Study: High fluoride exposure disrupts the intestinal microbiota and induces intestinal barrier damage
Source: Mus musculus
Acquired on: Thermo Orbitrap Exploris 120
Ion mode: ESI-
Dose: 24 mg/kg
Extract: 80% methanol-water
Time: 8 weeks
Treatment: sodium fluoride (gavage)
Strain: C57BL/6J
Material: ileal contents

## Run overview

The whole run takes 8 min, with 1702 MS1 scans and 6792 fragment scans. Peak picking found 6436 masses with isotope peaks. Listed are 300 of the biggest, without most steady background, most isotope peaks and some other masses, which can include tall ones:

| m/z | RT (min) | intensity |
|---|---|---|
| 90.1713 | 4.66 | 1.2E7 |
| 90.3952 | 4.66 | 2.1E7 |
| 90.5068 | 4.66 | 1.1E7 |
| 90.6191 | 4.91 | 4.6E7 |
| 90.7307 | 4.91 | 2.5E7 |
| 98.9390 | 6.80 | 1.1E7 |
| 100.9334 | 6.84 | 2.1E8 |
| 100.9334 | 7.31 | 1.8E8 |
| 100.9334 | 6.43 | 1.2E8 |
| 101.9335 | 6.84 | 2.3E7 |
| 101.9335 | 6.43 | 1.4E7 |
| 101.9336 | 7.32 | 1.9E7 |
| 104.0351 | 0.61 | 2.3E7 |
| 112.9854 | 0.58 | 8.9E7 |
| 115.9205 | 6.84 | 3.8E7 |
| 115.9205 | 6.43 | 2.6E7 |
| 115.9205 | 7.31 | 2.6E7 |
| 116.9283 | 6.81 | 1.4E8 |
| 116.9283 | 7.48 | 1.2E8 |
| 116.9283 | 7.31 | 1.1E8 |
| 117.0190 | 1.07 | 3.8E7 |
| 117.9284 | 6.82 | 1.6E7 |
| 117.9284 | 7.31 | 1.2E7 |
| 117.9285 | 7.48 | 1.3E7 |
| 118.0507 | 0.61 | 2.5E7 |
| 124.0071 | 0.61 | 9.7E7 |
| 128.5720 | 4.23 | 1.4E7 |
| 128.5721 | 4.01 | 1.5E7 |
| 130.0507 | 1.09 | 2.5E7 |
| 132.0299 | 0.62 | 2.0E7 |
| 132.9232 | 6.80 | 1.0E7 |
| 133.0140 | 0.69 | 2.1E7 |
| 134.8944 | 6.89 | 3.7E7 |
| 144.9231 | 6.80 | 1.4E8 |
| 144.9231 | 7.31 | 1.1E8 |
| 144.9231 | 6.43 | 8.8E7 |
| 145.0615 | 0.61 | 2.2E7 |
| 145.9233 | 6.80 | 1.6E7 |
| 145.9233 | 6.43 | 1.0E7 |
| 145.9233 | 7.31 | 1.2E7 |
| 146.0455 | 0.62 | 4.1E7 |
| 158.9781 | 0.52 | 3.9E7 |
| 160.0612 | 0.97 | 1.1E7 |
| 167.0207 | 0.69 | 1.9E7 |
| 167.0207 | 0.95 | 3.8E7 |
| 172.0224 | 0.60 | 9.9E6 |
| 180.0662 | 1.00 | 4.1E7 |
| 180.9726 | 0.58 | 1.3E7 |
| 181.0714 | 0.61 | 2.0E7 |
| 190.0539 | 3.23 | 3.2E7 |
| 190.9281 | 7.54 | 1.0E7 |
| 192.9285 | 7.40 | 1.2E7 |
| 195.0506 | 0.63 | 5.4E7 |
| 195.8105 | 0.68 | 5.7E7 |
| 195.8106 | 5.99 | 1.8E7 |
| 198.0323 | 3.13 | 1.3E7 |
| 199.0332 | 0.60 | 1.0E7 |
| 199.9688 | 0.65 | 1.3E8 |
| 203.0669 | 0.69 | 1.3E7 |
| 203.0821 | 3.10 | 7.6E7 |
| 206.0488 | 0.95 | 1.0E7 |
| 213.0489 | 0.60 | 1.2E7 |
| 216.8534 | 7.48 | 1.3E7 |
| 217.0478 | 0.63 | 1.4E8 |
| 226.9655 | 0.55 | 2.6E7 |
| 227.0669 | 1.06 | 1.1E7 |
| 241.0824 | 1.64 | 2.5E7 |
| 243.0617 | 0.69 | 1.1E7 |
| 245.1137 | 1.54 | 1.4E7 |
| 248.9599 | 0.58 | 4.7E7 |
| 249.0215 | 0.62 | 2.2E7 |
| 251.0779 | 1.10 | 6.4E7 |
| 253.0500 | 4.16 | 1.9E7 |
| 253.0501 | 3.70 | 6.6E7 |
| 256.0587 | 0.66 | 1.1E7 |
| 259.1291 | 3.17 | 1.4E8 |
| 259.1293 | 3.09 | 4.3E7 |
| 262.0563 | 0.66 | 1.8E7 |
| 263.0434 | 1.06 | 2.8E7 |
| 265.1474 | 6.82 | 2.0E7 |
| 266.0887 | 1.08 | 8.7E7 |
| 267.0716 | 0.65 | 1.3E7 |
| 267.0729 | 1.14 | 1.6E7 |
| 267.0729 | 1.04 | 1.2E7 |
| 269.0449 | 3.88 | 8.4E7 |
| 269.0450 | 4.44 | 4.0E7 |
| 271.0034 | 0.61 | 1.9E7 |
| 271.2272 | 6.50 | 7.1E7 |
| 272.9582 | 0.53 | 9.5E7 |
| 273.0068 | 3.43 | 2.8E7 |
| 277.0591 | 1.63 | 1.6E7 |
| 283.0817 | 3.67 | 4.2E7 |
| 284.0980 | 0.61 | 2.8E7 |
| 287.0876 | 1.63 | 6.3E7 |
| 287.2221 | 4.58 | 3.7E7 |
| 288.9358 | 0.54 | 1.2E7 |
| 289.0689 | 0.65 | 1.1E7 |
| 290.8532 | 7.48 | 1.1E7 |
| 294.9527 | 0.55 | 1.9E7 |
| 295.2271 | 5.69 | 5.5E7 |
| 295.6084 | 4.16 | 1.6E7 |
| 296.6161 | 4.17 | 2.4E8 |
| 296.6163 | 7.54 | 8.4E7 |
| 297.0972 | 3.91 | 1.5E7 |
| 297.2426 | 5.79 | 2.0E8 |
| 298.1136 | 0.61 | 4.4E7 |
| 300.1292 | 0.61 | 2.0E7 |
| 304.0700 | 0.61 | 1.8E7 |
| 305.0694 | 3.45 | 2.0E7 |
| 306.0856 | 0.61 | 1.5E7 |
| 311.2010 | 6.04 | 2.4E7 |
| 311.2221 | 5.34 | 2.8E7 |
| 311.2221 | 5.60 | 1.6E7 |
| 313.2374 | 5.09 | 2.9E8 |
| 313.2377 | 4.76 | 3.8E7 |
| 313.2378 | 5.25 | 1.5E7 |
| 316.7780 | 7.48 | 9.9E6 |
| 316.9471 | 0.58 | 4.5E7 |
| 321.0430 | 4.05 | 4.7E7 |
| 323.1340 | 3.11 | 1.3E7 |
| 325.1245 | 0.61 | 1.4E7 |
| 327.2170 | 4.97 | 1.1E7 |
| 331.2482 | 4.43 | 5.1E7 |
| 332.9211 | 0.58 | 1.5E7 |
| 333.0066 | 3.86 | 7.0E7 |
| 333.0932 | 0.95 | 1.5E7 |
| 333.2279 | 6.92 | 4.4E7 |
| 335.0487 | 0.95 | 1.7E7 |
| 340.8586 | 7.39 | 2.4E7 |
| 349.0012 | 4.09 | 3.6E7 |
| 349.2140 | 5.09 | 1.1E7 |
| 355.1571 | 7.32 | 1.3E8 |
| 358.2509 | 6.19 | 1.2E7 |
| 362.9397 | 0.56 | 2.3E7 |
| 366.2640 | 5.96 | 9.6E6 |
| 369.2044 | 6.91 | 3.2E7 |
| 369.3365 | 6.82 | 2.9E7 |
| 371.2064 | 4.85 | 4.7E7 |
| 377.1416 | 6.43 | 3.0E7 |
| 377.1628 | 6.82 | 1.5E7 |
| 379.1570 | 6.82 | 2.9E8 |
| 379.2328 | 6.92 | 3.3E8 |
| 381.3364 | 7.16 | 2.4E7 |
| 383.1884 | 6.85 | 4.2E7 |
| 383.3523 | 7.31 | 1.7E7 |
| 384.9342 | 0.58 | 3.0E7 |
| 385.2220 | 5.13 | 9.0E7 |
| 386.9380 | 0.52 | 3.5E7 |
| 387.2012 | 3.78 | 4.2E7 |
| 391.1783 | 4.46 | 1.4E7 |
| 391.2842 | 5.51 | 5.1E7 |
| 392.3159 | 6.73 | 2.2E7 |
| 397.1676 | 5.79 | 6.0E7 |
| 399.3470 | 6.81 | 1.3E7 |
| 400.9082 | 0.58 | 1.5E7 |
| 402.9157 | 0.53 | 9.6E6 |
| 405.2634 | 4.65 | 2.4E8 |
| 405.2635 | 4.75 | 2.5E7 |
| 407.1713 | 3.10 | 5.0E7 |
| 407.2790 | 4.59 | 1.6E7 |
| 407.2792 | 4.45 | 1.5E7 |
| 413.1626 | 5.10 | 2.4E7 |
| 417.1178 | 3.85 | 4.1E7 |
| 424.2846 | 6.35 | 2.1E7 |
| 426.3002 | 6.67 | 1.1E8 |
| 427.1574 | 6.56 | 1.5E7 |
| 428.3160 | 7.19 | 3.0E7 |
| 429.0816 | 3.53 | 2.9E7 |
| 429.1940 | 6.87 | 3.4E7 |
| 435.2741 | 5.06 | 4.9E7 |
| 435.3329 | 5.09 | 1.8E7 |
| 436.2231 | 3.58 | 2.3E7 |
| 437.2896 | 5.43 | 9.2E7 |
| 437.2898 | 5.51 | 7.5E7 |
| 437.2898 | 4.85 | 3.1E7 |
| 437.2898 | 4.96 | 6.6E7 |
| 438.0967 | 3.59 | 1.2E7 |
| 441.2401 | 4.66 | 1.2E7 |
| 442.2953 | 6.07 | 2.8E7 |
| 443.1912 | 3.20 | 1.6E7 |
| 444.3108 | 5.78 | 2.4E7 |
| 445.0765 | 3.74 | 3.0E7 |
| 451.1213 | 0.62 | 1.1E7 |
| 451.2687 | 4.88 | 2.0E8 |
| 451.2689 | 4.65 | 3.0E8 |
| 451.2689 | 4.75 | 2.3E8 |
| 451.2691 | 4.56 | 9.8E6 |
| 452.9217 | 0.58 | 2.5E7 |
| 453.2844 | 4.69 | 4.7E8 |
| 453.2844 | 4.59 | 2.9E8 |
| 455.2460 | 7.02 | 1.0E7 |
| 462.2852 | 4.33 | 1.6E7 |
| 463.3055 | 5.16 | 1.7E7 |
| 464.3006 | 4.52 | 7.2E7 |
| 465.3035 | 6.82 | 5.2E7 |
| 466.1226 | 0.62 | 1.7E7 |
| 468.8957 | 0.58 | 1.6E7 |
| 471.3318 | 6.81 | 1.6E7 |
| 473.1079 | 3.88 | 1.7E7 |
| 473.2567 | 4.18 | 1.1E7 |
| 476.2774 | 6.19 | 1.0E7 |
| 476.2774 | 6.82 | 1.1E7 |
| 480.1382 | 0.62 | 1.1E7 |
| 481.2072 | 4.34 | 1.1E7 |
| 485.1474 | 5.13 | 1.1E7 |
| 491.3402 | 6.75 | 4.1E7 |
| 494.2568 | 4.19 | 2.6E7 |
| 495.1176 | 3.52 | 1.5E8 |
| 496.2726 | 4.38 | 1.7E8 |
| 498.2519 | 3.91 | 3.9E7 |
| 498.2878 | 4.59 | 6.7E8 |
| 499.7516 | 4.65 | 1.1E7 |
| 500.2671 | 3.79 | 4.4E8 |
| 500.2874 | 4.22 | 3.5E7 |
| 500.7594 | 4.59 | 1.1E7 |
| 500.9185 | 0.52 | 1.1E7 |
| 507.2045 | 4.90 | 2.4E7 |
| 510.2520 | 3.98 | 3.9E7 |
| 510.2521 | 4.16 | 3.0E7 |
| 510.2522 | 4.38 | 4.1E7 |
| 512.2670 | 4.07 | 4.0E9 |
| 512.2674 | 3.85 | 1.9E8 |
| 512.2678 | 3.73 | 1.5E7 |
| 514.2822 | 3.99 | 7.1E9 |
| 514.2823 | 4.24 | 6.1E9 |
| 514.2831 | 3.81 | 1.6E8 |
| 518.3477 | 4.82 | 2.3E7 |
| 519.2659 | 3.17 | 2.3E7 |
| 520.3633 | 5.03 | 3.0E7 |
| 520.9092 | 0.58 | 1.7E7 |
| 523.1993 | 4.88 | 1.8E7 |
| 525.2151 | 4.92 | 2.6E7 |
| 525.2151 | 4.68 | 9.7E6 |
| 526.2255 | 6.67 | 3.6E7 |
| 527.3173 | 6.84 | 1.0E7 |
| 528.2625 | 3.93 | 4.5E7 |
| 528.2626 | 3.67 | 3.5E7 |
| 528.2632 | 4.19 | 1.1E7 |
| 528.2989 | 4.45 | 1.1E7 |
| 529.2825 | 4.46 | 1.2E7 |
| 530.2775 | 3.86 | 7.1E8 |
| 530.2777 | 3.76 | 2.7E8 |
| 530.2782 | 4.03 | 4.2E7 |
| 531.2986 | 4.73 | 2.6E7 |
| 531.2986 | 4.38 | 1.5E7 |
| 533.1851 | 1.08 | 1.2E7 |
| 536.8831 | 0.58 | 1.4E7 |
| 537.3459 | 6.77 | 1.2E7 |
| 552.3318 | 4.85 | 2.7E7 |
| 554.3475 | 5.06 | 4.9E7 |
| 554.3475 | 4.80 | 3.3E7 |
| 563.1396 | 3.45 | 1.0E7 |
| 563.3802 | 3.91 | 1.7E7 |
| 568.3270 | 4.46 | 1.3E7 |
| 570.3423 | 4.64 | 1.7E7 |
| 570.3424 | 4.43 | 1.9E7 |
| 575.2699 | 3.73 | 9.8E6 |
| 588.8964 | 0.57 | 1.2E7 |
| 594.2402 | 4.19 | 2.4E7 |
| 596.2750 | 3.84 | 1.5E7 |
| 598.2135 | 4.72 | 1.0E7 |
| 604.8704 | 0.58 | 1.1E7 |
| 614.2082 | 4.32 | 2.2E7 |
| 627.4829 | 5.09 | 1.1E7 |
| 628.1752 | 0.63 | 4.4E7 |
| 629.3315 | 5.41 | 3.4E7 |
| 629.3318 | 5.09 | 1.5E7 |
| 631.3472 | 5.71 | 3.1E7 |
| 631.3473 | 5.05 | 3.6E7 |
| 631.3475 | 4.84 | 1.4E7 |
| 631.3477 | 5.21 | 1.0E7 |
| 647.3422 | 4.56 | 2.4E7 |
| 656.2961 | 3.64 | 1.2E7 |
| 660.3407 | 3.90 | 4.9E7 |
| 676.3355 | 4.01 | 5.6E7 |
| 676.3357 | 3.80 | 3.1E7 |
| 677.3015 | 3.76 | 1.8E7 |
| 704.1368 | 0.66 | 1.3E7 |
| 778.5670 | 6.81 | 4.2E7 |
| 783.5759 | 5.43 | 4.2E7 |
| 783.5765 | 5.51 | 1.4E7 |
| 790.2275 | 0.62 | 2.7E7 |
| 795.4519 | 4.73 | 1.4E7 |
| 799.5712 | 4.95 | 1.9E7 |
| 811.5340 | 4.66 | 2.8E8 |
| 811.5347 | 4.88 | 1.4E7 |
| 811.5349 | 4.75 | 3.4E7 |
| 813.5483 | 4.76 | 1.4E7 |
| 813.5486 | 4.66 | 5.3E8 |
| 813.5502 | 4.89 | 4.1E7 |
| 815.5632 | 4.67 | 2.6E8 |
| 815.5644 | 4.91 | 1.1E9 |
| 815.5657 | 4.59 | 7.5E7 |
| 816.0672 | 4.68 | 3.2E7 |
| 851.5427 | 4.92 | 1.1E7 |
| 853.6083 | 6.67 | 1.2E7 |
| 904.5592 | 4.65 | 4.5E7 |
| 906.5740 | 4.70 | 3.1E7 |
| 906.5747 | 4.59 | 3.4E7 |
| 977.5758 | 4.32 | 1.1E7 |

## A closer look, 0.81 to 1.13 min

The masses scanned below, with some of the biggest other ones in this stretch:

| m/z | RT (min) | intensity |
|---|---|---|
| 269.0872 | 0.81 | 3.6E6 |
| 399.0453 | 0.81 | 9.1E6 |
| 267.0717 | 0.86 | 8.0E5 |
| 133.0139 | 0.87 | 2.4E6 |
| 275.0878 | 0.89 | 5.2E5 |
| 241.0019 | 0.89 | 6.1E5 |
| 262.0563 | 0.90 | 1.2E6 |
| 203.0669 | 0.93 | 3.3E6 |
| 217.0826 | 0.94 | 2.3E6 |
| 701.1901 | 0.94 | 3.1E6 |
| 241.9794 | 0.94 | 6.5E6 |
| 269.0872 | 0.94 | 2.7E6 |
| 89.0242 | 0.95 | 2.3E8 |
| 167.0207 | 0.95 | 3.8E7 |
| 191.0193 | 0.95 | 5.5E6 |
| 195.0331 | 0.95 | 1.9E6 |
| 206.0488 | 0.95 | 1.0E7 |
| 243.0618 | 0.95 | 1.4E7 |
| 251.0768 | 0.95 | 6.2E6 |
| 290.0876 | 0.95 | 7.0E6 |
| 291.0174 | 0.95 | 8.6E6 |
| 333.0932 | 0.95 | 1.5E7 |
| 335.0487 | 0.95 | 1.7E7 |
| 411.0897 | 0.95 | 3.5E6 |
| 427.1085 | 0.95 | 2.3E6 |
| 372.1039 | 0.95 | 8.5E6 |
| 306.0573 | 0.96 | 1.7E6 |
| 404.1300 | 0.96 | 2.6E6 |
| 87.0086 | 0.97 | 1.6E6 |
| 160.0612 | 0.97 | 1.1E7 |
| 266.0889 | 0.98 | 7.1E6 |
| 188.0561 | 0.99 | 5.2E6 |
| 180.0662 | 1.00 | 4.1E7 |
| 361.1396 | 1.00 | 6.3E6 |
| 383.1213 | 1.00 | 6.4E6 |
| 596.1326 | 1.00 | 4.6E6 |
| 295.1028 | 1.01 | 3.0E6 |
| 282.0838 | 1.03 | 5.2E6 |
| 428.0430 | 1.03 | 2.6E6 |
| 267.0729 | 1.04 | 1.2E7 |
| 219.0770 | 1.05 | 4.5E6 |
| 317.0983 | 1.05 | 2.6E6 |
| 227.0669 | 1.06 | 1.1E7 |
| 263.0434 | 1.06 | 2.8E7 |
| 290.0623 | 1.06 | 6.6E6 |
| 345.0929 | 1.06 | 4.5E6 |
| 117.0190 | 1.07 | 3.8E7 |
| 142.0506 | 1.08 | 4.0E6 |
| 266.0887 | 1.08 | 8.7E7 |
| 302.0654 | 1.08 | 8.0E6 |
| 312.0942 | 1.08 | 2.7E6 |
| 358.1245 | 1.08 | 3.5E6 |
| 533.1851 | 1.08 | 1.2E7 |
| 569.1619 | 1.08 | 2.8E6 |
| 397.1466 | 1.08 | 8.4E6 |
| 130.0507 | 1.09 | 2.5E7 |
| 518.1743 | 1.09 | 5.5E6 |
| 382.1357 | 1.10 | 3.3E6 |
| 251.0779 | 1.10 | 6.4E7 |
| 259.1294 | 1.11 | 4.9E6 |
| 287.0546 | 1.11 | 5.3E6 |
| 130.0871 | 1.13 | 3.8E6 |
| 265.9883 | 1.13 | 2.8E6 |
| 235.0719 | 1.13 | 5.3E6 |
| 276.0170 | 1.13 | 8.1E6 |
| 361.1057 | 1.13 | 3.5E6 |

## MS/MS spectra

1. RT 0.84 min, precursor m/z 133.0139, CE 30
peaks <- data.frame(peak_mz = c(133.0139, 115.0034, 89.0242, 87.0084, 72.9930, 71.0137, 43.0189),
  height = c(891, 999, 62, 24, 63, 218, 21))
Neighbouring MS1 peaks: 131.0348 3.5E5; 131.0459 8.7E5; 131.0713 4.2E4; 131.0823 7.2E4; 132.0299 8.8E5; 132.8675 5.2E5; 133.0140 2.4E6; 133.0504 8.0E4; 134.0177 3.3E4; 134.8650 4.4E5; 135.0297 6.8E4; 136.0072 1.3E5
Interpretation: C4H6O5, seen as [M-H]-. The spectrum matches Malic acid, O=C(O)CC(O)C(=O)O (MSI level 2). Belongs to Organic acids and derivatives > Hydroxy acids and derivatives.
Peak formulas, by exact mass: 71.0137 C3H3O2- loss of CH2O3; 72.9930 C2HO3- loss of C2H4O2; 87.0084 C3H3O3- loss of CH2O2; 89.0242 C3H5O3- loss of CO2; 115.0034 C4H3O4- loss of H2O; 133.0139 C4H5O5- precursor

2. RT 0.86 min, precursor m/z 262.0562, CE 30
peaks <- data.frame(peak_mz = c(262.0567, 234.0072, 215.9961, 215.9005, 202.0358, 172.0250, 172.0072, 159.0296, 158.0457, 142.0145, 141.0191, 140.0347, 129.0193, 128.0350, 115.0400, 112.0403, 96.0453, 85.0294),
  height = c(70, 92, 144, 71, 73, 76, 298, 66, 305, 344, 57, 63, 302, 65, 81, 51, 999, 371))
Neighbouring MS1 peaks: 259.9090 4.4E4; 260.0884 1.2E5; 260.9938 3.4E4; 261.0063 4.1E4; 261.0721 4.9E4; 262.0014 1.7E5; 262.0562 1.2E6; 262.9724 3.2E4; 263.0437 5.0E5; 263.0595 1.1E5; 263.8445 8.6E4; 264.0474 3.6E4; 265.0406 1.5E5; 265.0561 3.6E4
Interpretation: Ion formula probably C9H12NO8-. (p = 0.63).
Peak formulas, by exact mass: 85.0294 C4H5O2- loss of C5H7NO6; 96.0453 C5H6NO- loss of C4H6O7; 112.0403 C5H6NO2- loss of C4H6O6; 115.0400 C5H7O3- loss of C4H5NO5; 128.0350 C5H6NO3- loss of C4H6O5; 129.0193 C5H5O4- loss of C4H7NO4; 140.0347 C6H6NO3- loss of C3H6O5; 141.0191 C6H5O4- loss of C3H7NO4; 142.0145 C5H4NO4- loss of C4H8O4; 158.0457 C6H8NO4- loss of C3H4O4; 159.0296 C6H7O5- loss of C3H5NO3; 172.0250 C6H6NO5- loss of C3H6O3; 202.0358 C7H8NO6- loss of C2H4O2; 262.0567 C9H12NO8- precursor

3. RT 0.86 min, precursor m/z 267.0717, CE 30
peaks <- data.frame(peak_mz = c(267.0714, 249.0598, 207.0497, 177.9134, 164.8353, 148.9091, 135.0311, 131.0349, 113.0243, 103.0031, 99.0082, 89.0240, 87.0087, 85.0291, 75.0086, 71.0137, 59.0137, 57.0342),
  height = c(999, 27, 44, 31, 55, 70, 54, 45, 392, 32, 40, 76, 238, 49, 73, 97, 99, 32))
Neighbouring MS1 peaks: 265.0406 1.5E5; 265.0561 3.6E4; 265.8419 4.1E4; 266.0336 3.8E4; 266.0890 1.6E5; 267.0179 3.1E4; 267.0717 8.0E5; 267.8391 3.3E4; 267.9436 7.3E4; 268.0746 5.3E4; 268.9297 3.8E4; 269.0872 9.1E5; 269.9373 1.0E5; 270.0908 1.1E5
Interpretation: The ion is C9H15O9-. (p = 1.00).
Peak formulas, by exact mass: 57.0342 C3H5O-; 59.0137 C2H3O2-; 71.0137 C3H3O2- loss of C6H12O7; 75.0086 C2H3O3- loss of C7H12O6; 85.0291 C4H5O2- loss of C5H10O7; 87.0087 C3H3O3- loss of C6H12O6; 89.0240 C3H5O3- loss of C6H10O6; 99.0082 C4H3O3- loss of C5H12O6; 103.0031 C3H3O4- loss of C6H12O5; 113.0243 C5H5O3- loss of C4H10O6; 131.0349 C5H7O4- loss of C4H8O5; 207.0497 C7H11O7- loss of C2H4O2; 267.0714 C9H15O9- precursor

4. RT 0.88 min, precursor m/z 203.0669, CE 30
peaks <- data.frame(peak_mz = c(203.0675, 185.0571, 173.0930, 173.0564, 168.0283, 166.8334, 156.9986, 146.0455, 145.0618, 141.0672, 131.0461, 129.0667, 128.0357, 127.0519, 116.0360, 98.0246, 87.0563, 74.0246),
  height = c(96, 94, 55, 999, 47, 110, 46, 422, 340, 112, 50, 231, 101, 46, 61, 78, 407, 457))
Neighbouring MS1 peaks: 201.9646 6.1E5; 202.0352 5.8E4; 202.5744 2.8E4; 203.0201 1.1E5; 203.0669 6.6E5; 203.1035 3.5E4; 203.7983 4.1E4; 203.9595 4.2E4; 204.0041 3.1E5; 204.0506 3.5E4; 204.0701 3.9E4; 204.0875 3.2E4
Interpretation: The ion is C7H11N2O5-. (p = 1.00). Class: Carboxylic acids and derivatives.
Peak formulas, by exact mass: 74.0246 C2H4NO2- loss of C5H7NO3; 87.0563 C3H7N2O- loss of C4H4O4; 98.0246 C4H4NO2- loss of C3H7NO3; 116.0360 C4H6NO3- loss of C3H5NO2; 127.0519 C5H7N2O2- loss of C2H4O3; 128.0357 C5H6NO3- loss of C2H5NO2; 129.0667 C5H9N2O2- loss of C2H2O3; 131.0461 C4H7N2O3- loss of C3H4O2; 141.0672 C6H9N2O2- loss of CH2O3; 145.0618 C5H9N2O3- loss of C2H2O2; 146.0455 C5H8NO4- loss of C2H3NO; 173.0564 C6H9N2O4- loss of CH2O; 185.0571 C7H9N2O4- loss of H2O; 203.0675 C7H11N2O5- precursor

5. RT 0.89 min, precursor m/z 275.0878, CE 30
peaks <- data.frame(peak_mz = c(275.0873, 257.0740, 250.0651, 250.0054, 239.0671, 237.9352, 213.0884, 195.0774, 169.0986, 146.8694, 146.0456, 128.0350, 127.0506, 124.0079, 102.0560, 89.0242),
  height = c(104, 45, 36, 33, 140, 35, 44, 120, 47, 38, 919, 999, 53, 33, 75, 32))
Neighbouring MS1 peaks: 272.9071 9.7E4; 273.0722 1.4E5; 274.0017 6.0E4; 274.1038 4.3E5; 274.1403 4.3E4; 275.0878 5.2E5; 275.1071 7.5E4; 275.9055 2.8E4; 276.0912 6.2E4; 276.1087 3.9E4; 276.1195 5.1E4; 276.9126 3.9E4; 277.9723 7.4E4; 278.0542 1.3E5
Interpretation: The ion is C10H15N2O7-. (p = 1.00). Class: Carboxylic acids and derivatives.
Peak formulas, by exact mass: 102.0560 C4H8NO2- loss of C6H7NO5; 127.0506 C5H7N2O2- loss of C5H8O5; 128.0350 C5H6NO3- loss of C5H9NO4; 146.0456 C5H8NO4- loss of C5H7NO3; 169.0986 C8H13N2O2- loss of C2H2O5; 195.0774 C9H11N2O3- loss of CH4O4; 213.0884 C9H13N2O4- loss of CH2O3; 239.0671 C10H11N2O5- loss of 2 H2O; 275.0873 C10H15N2O7- precursor

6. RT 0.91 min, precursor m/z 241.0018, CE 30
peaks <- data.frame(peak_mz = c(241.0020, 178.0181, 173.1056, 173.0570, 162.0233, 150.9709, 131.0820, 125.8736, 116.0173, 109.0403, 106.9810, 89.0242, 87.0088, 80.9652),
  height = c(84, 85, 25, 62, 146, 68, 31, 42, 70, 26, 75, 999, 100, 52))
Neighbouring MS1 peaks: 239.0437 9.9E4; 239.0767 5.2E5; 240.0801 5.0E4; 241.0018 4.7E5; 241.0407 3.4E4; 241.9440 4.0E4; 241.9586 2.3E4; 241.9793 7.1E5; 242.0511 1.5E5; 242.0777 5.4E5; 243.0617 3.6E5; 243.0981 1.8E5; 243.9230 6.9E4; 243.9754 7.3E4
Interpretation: Tentative formulas, best first: C6H9O8S-, score 0.77. If C6H9O8S-: fragments: 150.9709 C3H3O5S-, 106.9810 C2H3O3S-, 89.0242 C3H5O3-, 87.0088 C3H3O3-, 80.9652 HO3S-. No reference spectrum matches.

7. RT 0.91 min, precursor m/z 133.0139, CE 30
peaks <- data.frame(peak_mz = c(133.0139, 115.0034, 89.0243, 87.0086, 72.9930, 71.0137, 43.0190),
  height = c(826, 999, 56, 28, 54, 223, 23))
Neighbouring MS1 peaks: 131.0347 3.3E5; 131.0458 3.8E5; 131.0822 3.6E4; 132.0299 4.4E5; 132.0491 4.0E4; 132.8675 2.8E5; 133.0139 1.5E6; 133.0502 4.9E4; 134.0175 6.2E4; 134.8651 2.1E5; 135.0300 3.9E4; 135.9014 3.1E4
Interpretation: Neutral formula C4H6O5 ([M-H]-); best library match Malic acid, SMILES O=C(O)CC(O)C(=O)O. Belongs to Organic acids and derivatives > Hydroxy acids and derivatives.
Peak formulas, by exact mass: 43.0190 C2H3O- loss of C2H2O4; 71.0137 C3H3O2- loss of CH2O3; 72.9930 C2HO3- loss of C2H4O2; 87.0086 C3H3O3- loss of CH2O2; 89.0243 C3H5O3- loss of CO2; 115.0034 C4H3O4- loss of H2O; 133.0139 C4H5O5- precursor

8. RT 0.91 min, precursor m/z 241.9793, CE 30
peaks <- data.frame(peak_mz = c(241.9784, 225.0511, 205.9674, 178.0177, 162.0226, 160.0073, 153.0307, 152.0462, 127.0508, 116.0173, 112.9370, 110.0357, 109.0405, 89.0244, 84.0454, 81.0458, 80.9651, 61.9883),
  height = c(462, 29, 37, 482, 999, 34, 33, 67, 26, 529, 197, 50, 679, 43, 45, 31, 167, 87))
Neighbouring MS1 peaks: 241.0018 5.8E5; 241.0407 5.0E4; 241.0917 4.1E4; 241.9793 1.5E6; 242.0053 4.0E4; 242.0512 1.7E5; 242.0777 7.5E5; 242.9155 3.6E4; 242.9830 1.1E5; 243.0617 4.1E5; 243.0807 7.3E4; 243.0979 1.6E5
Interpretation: Ion C5H8NO6S2-, likely [M-H]- of C5H9NO6S2; structure open. (p = 0.97). Class: Carboxylic acids and derivatives.
Ranked candidates for C5H9NO6S2 [M-H]-: CC(=O)NC(CSS(=O)(=O)O)C(=O)O (in silico) 0.22; not listed 0.78
Peak formulas, by exact mass: 80.9651 HO3S- loss of C5H7NO3S; 84.0454 C4H6NO- loss of CH2O5S2; 89.0244 C3H5O3- loss of C2H3NO3S2; 112.9370 HO3S2- loss of C5H7NO3; 116.0173 C4H6NOS- loss of CH2O5S; 162.0226 C5H8NO3S- loss of SO3; 178.0177 C5H8NO4S- loss of O2S; 241.9784 C5H8NO6S2- precursor

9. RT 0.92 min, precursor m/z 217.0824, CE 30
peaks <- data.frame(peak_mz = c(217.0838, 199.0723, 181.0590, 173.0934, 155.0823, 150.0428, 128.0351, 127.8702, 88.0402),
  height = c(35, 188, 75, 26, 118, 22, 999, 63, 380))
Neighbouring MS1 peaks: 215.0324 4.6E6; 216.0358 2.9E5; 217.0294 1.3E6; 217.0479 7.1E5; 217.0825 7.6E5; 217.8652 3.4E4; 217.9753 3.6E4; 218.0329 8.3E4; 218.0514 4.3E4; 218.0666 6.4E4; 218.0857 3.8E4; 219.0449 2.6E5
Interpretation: Gamma-Glutamylalanine, C8H14N2O5, [M-H]-, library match (level 2). SMILES CC(NC(=O)CCC(N)C(=O)O)C(=O)O. (Organic acids and derivatives / Carboxylic acids and derivatives).
Peak formulas, by exact mass: 88.0402 C3H6NO2- loss of C5H7NO3; 128.0351 C5H6NO3- loss of C3H7NO2; 155.0823 C7H11N2O2- loss of CH2O3; 199.0723 C8H11N2O4- loss of H2O; 217.0838 C8H13N2O5- precursor

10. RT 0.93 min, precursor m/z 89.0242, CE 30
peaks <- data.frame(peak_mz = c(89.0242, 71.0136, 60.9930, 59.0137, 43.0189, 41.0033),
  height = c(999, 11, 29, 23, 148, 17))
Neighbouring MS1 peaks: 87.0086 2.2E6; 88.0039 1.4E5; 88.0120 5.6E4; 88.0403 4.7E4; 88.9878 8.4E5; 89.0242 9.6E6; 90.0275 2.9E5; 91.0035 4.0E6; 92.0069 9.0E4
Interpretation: The ion is C3H5O3-. May be an in-source fragment. (p = 1.00).
Peak formulas, by exact mass: 41.0033 C2HO- loss of CH4O2; 43.0189 C2H3O- loss of CH2O2; 59.0137 C2H3O2- loss of CH2O; 60.9930 CHO3- loss of C2H4; 71.0136 C3H3O2- loss of H2O; 89.0242 C3H5O3- precursor

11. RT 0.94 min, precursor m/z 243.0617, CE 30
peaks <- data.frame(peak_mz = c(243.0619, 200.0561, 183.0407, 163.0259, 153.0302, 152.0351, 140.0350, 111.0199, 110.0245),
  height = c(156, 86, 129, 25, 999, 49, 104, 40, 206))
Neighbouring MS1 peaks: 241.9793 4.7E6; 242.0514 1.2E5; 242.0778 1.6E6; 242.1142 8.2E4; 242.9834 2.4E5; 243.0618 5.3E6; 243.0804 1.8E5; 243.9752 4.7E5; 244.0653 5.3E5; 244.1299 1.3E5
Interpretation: [M-H]-, C9H12N2O6, OC1C(c2cnc(O)nc2O)OC(CO)C1O, Pseudouridine [level 2]. Class: Nucleosides, nucleotides, and analogues / Nucleoside and nucleotide analogues.
Peak formulas, by exact mass: 110.0245 C5H4NO2- loss of C4H7NO4; 111.0199 C4H3N2O2- (piece *c1cnc(O)nc1O); 140.0350 C6H6NO3- loss of C3H5NO3; 153.0302 C6H5N2O3- loss of C3H6O3; 183.0407 C7H7N2O4- loss of C2H4O2; 243.0619 C9H11N2O6- precursor

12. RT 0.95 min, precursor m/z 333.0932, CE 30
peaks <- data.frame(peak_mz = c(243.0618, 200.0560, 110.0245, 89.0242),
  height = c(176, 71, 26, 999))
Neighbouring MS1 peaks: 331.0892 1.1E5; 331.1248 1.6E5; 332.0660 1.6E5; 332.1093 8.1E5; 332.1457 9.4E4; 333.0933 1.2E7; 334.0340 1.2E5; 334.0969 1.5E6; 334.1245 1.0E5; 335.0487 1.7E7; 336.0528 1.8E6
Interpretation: Ion formula probably C12H17N2O9-. (p = 0.60).
Peak formulas, by exact mass: 89.0242 C3H5O3-; 200.0560 C8H10NO5- loss of C4H7NO4; 243.0618 C9H11N2O6- loss of C3H6O3

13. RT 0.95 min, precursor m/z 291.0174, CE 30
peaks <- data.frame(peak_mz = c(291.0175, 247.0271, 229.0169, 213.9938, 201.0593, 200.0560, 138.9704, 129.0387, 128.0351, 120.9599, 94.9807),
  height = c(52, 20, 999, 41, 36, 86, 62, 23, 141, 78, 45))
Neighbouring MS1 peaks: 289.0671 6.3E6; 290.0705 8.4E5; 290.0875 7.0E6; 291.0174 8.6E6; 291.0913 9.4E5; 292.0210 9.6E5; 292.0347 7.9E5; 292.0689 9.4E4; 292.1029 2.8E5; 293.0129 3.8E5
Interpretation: Ion C10H11O8S-, likely [M-H]- of C10H12O8S; structure open. (p = 0.92).
Ranked candidates for C10H12O8S [M-H]-: COc1cc(C(O)C(C(=O)O)S(=O)(=O)O)ccc1O (in silico) 0.20; not listed 0.80
Peak formulas, by exact mass: 94.9807 CH3O3S- loss of C9H8O5; 120.9599 C2HO4S- loss of C8H10O4; 138.9704 C2H3O5S- loss of C8H8O3; 229.0169 C9H9O5S- loss of CH2O3; 291.0175 C10H11O8S- precursor

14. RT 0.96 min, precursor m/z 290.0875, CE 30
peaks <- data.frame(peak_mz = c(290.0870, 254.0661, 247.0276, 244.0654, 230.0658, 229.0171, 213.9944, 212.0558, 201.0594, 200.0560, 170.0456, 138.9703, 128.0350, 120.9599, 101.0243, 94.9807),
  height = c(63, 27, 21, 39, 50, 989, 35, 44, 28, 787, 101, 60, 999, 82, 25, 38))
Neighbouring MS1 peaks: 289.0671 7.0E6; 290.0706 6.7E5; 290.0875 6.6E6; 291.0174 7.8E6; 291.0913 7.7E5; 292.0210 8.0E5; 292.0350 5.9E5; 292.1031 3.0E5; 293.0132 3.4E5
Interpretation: Ion C11H16NO8-, likely [M-H]- of C11H17NO8; structure open. (p = 0.95). Class: Carboxylic acids and derivatives.
Ranked candidates for C11H17NO8 [M-H]-: O=C(O)C1CCC(=O)N1CC1(O)OCC(O)C(O)C1O 0.10; N-Fructosyl pyroglutamate, O=C(O)C1CCC(=O)N1CC1(O)OC(CO)C(O)C1O 0.07; O=C(CN1C(=O)CCC1C(=O)O)C(O)C(O)C(O)CO 0.05; not listed 0.78
Peak formulas, by exact mass: 128.0350 C5H6NO3- loss of C6H10O5; 170.0456 C7H8NO4- loss of C4H8O4; 200.0560 C8H10NO5- loss of C3H6O3; 212.0558 C9H10NO5- loss of C2H6O3; 230.0658 C9H12NO6- loss of C2H4O2; 290.0870 C11H16NO8- precursor

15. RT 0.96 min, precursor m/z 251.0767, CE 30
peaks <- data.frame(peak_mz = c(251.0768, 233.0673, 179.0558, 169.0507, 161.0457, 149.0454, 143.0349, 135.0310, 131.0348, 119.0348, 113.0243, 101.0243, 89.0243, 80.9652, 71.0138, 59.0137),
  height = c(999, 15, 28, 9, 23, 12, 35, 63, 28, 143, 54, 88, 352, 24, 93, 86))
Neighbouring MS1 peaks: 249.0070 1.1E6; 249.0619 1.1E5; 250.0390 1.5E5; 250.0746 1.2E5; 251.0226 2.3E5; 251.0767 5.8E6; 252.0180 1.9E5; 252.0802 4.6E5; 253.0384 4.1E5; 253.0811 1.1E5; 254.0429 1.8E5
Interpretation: Ion C9H15O8-, likely [M-H]- of C9H16O8; structure open. (p = 0.93).
Peak formulas, by exact mass: 59.0137 C2H3O2- loss of C7H12O6; 71.0138 C3H3O2- loss of C6H12O6; 89.0243 C3H5O3- loss of C6H10O5; 101.0243 C4H5O3- loss of C5H10O5; 113.0243 C5H5O3- loss of C4H10O5; 119.0348 C4H7O4- loss of C5H8O4; 131.0348 C5H7O4- loss of C4H8O4; 143.0349 C6H7O4- loss of C3H8O4; 161.0457 C6H9O5- loss of C3H6O3; 179.0558 C6H11O6- loss of C3H4O2; 251.0768 C9H15O8- precursor

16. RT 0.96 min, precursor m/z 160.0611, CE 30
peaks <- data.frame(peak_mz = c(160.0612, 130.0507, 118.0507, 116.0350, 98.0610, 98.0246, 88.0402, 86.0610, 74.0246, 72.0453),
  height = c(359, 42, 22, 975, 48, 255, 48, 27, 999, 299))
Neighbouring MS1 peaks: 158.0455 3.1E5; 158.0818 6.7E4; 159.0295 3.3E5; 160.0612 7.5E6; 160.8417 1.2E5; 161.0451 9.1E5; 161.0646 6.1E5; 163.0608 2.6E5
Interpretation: Level 2: C6H11NO4 | [M-H]- | CC(O)=NC(C(=O)O)C(C)O.
Peak formulas, by exact mass: 72.0453 C3H6NO- loss of C3H4O3; 74.0246 C2H4NO2- glycinate; 98.0246 C4H4NO2- loss of C2H6O2; 116.0350 C4H6NO3- loss of C2H4O; 118.0507 C4H8NO3- loss of C2H2O; 160.0612 C6H10NO4- precursor

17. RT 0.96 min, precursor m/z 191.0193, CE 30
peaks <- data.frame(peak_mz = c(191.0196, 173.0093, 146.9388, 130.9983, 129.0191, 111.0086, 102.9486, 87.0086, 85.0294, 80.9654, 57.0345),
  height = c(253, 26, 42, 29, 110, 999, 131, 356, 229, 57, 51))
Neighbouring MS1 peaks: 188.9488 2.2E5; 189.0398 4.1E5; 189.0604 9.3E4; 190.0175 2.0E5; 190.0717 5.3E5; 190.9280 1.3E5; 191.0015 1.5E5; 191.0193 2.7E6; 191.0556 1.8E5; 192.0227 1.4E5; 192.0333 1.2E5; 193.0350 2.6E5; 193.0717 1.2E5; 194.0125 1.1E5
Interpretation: C6H8O7, seen as [M-H]-. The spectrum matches Citric acid, O=C(O)CC(O)(CC(=O)O)C(=O)O (MSI level 2). Compound class: Organic acids and derivatives > Carboxylic acids and derivatives.
Peak formulas, by exact mass: 57.0345 C3H5O- loss of C3H2O6; 85.0294 C4H5O2- loss of C2H2O5; 87.0086 C3H3O3- loss of C3H4O4; 111.0086 C5H3O3- loss of CH4O4; 129.0191 C5H5O4- loss of CH2O3; 173.0093 C6H5O6- loss of H2O; 191.0196 C6H7O7- precursor

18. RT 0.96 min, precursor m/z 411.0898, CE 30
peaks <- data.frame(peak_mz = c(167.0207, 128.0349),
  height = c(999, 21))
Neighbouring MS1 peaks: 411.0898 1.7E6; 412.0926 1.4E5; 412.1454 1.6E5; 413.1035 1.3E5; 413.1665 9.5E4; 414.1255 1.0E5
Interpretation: Formula: undetermined. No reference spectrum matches.

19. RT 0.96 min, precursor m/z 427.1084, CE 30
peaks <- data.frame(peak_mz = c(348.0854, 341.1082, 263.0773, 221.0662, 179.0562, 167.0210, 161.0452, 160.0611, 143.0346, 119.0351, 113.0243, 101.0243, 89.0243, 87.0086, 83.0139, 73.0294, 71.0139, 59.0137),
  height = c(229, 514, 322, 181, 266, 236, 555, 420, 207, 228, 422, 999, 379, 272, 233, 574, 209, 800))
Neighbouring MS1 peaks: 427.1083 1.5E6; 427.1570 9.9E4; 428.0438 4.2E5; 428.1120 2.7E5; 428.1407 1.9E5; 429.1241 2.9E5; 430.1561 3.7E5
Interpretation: Ion formula probably C15H23O14-. (p = 0.88). Class: Organooxygen compounds.
Peak formulas, by exact mass: 59.0137 C2H3O2-; 71.0139 C3H3O2-; 73.0294 C3H5O2-; 83.0139 C4H3O2-; 87.0086 C3H3O3-; 89.0243 C3H5O3-; 101.0243 C4H5O3-; 113.0243 C5H5O3-; 119.0351 C4H7O4-; 143.0346 C6H7O4-; 161.0452 C6H9O5-; 179.0562 C6H11O6-; 221.0662 C8H13O7-; 263.0773 C10H15O8- loss of C5H8O6; 341.1082 C12H21O11- loss of C3H2O3

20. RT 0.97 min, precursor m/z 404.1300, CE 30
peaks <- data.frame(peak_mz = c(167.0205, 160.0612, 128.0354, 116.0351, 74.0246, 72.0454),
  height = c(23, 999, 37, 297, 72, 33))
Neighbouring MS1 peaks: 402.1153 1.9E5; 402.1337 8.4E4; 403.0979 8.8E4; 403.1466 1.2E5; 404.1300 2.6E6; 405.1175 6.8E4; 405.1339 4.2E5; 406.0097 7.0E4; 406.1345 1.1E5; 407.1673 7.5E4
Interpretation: Ion formula probably C15H22N3O10-. Another ion of the same compound would help confirm this. (p = 0.78).
Peak formulas, by exact mass: 74.0246 C2H4NO2-; 116.0351 C4H6NO3-; 160.0612 C6H10NO4-

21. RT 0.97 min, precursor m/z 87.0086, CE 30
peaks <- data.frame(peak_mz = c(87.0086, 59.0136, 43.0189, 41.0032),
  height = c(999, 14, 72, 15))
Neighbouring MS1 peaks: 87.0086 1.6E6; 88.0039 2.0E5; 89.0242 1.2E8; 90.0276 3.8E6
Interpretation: The ion is C3H3O3-. May be an in-source fragment. (p = 1.00).
Peak formulas, by exact mass: 41.0032 C2HO- loss of CH2O2; 43.0189 C2H3O- loss of CO2; 59.0136 C2H3O2- loss of CO; 87.0086 C3H3O3- precursor

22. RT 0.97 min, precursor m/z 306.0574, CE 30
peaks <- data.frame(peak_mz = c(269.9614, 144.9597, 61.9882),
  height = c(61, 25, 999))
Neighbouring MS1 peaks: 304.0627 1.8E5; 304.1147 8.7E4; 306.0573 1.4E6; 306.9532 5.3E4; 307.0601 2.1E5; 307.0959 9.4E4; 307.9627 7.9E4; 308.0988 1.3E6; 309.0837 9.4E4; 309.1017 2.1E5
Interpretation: Elutes with scan 11, and the two masses fit one molecule, C9H12N2O6, as [M-H]- there and [M+NO3]- here. Going by this scan only: Tentative formulas, best first: C9H12N3O9-, score 0.54. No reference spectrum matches.

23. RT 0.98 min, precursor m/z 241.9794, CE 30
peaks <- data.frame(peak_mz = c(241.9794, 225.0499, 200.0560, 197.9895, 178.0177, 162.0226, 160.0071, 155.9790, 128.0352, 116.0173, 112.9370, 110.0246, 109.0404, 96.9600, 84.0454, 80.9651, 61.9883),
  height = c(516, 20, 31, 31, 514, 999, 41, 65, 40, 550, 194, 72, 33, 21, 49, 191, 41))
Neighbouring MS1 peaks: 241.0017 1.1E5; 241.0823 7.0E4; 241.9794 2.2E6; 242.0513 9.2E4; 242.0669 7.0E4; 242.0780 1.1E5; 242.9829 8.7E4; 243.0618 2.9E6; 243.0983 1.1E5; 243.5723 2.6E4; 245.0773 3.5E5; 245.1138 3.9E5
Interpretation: Ion C5H8NO6S2-, likely [M-H]- of C5H9NO6S2; structure open. (p = 1.00). Class: Carboxylic acids and derivatives.
Ranked candidates for C5H9NO6S2 [M-H]-: CC(=O)NC(CSS(=O)(=O)O)C(=O)O (in silico) 0.22; not listed 0.78
Peak formulas, by exact mass: 80.9651 HO3S- loss of C5H7NO3S; 84.0454 C4H6NO- loss of CH2O5S2; 110.0246 C5H4NO2-; 112.9370 HO3S2- loss of C5H7NO3; 116.0173 C4H6NOS- loss of CH2O5S; 155.9790 C2H6NO3S2- loss of C3H2O3; 160.0071 C5H6NO3S- loss of H2O3S; 162.0226 C5H8NO3S- loss of SO3; 178.0177 C5H8NO4S- loss of O2S; 241.9794 C5H8NO6S2- precursor

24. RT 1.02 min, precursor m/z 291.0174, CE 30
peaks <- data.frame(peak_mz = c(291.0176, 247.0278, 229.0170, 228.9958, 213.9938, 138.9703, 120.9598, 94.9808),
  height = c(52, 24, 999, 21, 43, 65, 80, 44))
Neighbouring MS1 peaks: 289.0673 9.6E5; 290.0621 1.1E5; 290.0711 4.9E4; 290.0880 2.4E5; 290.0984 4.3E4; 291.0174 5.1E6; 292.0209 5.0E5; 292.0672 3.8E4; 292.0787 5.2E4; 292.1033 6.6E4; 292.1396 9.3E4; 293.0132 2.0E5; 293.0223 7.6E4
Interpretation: Ion C10H11O8S-, likely [M-H]- of C10H12O8S; structure open. (p = 0.92).
Ranked candidates for C10H12O8S [M-H]-: COc1cc(C(O)C(C(=O)O)S(=O)(=O)O)ccc1O (in silico) 0.20; not listed 0.80
Peak formulas, by exact mass: 94.9808 CH3O3S- loss of C9H8O5; 120.9598 C2HO4S- loss of C8H10O4; 138.9703 C2H3O5S- loss of C8H8O3; 229.0170 C9H9O5S- loss of CH2O3; 291.0176 C10H11O8S- precursor

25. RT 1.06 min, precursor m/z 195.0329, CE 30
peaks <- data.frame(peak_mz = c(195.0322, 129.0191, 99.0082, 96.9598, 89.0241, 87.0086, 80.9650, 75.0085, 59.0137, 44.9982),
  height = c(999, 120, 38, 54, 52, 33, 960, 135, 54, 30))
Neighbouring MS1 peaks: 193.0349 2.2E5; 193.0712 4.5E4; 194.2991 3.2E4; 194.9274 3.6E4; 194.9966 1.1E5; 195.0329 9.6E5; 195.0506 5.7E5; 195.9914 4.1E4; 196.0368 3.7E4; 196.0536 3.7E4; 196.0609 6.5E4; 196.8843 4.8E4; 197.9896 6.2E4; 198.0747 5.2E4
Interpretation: Ion C6H11O5S-, likely [M-H]- of C6H12O5S; structure open. (p = 0.99).
Peak formulas, by exact mass: 59.0137 C2H3O2- loss of C4H8O3S; 75.0085 C2H3O3- loss of C4H8O2S; 80.9650 HO3S- loss of C6H10O2; 89.0241 C3H5O3- loss of C3H6O2S; 96.9598 HO4S- loss of C6H10O; 129.0191 C5H5O4-; 195.0322 C6H11O5S- precursor

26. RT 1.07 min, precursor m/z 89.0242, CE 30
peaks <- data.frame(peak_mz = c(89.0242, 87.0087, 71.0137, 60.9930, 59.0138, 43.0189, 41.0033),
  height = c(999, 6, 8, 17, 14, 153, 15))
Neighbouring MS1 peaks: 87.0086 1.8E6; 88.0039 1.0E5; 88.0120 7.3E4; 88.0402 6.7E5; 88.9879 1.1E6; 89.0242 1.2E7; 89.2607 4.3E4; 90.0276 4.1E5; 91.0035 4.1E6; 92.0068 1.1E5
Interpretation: The ion is C3H5O3-. May be an in-source fragment. (p = 1.00).
Peak formulas, by exact mass: 41.0033 C2HO- loss of CH4O2; 43.0189 C2H3O- loss of CH2O2; 59.0138 C2H3O2- loss of CH2O; 60.9930 CHO3- loss of C2H4; 71.0137 C3H3O2- loss of H2O; 89.0242 C3H5O3- precursor

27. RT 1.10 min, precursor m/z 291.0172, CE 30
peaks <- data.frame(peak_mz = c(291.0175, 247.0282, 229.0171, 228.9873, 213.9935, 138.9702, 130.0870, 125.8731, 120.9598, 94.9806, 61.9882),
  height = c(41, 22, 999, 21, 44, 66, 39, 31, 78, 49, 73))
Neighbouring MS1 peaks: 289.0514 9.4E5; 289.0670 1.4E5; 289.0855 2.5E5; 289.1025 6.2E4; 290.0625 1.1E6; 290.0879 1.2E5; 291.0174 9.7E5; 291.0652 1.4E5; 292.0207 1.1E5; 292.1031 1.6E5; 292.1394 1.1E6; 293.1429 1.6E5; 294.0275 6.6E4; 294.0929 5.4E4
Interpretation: Ion C10H11O8S-, likely [M-H]- of C10H12O8S; structure open. (p = 0.92).
Ranked candidates for C10H12O8S [M-H]-: COc1cc(C(O)C(C(=O)O)S(=O)(=O)O)ccc1O (in silico) 0.20; not listed 0.80
Peak formulas, by exact mass: 94.9806 CH3O3S- loss of C9H8O5; 120.9598 C2HO4S- loss of C8H10O4; 138.9702 C2H3O5S- loss of C8H8O3; 229.0171 C9H9O5S- loss of CH2O3; 291.0175 C10H11O8S- precursor

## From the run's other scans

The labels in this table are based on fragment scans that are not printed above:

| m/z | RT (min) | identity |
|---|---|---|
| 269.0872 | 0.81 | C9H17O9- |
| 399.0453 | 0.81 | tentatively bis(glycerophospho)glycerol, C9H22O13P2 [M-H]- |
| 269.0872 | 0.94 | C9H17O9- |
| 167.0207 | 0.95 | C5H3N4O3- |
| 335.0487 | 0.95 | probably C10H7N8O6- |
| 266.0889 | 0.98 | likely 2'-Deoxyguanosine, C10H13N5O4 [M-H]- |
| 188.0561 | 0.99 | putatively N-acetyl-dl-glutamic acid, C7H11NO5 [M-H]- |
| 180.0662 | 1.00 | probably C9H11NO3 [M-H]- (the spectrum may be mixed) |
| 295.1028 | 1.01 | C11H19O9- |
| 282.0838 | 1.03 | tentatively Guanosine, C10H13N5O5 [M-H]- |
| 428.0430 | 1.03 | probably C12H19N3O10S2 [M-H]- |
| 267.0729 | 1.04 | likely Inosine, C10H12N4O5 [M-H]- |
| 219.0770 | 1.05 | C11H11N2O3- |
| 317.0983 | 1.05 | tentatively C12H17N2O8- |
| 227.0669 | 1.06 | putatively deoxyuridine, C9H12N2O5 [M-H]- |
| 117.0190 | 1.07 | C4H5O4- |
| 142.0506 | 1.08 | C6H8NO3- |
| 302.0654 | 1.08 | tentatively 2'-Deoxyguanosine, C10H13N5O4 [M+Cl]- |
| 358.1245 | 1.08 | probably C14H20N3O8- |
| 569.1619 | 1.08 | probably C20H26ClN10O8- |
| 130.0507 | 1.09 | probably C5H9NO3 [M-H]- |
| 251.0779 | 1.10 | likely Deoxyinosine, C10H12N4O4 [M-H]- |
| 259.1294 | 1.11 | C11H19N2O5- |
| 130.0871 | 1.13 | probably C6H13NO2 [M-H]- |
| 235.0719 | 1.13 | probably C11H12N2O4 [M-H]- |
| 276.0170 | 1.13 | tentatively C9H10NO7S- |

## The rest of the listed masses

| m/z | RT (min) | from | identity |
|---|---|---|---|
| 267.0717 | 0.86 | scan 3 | C9H15O9- |
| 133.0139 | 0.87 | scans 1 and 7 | putatively Malic acid, C4H6O5 [M-H]- |
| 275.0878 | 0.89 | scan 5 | C10H15N2O7- |
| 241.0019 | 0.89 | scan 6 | unassigned |
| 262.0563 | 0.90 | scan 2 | tentatively C9H12NO8- |
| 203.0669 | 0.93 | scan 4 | C7H11N2O5- |
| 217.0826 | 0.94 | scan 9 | putatively Gamma-Glutamylalanine, C8H14N2O5 [M-H]- |
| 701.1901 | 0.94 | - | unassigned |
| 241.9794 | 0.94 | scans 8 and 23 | probably C5H9NO6S2 [M-H]- |
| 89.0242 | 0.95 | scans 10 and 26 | C3H5O3- |
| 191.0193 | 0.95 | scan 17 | putatively Citric acid, C6H8O7 [M-H]- |
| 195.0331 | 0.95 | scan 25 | probably C6H12O5S [M-H]- |
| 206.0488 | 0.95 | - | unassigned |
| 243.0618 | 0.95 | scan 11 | putatively Pseudouridine, C9H12N2O6 [M-H]- |
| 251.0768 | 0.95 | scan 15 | probably C9H16O8 [M-H]- |
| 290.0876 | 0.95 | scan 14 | probably C11H17NO8 [M-H]- |
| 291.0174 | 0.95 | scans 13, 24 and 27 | probably C10H12O8S [M-H]- |
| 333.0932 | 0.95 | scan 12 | tentatively C12H17N2O9- |
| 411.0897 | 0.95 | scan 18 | unassigned |
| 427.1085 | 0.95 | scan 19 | tentatively C15H23O14- |
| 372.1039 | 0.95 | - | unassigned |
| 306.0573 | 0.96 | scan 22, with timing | probably [M+NO3]- of the molecule that gives 243.0618 (putatively Pseudouridine) |
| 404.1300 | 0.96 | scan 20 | tentatively C15H22N3O10- |
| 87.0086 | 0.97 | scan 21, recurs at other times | C3H3O3- (perhaps background, or a peak's tail) |
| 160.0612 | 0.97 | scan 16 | putatively CC(O)=NC(C(=O)O)C(C)O, C6H11NO4 [M-H]- |
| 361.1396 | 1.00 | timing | probably [2M-H]- of the molecule that gives 180.0662 (C9H11NO3) |
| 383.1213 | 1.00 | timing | probably [2M+Na-2H]- of the molecule that gives 180.0662 (C9H11NO3) |
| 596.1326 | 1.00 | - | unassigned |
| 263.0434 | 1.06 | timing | probably [M+Cl]- of the molecule that gives 227.0669 (putatively deoxyuridine) |
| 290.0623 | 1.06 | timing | probably [M+NO3]- of the molecule that gives 227.0669 (putatively deoxyuridine) |
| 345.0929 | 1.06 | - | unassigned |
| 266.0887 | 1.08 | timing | probably [M-H]- of the molecule that gives 302.0654 (tentatively 2'-Deoxyguanosine) |
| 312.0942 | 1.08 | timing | probably [M+HCOO]- of the molecule that gives 302.0654 (tentatively 2'-Deoxyguanosine) |
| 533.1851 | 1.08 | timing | probably [2M-H]- of the molecule that gives 302.0654 (tentatively 2'-Deoxyguanosine) |
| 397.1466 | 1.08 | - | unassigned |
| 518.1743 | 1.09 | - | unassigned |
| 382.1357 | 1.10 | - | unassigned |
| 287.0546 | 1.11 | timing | probably [M+Cl]- of the molecule that gives 251.0779 (likely Deoxyinosine) |
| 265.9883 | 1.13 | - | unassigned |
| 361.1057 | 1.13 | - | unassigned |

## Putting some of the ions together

- At 0.95 min, 2 masses probably come from one molecule, putatively Pseudouridine (C9H12N2O6): 243.0618 [M-H]- and 306.0573 [M+NO3]-.
- At 1.00 min, 3 masses probably come from one molecule, C9H11NO3: 180.0662 [M-H]-, 361.1396 [2M-H]- and 383.1213 [2M+Na-2H]-.
- At 1.06 min, 3 masses probably come from one molecule, putatively deoxyuridine (C9H12N2O5): 227.0669 [M-H]-, 263.0434 [M+Cl]- and 290.0623 [M+NO3]-.
- At 1.08 min, 4 masses probably come from one molecule, tentatively 2'-Deoxyguanosine (C10H13N5O4): 302.0654 [M+Cl]-, 266.0887 [M-H]-, 312.0942 [M+HCOO]- and 533.1851 [2M-H]-.
- At 1.10 min, 2 masses probably come from one molecule, likely Deoxyinosine (C10H12N4O4): 251.0779 [M-H]- and 287.0546 [M+Cl]-.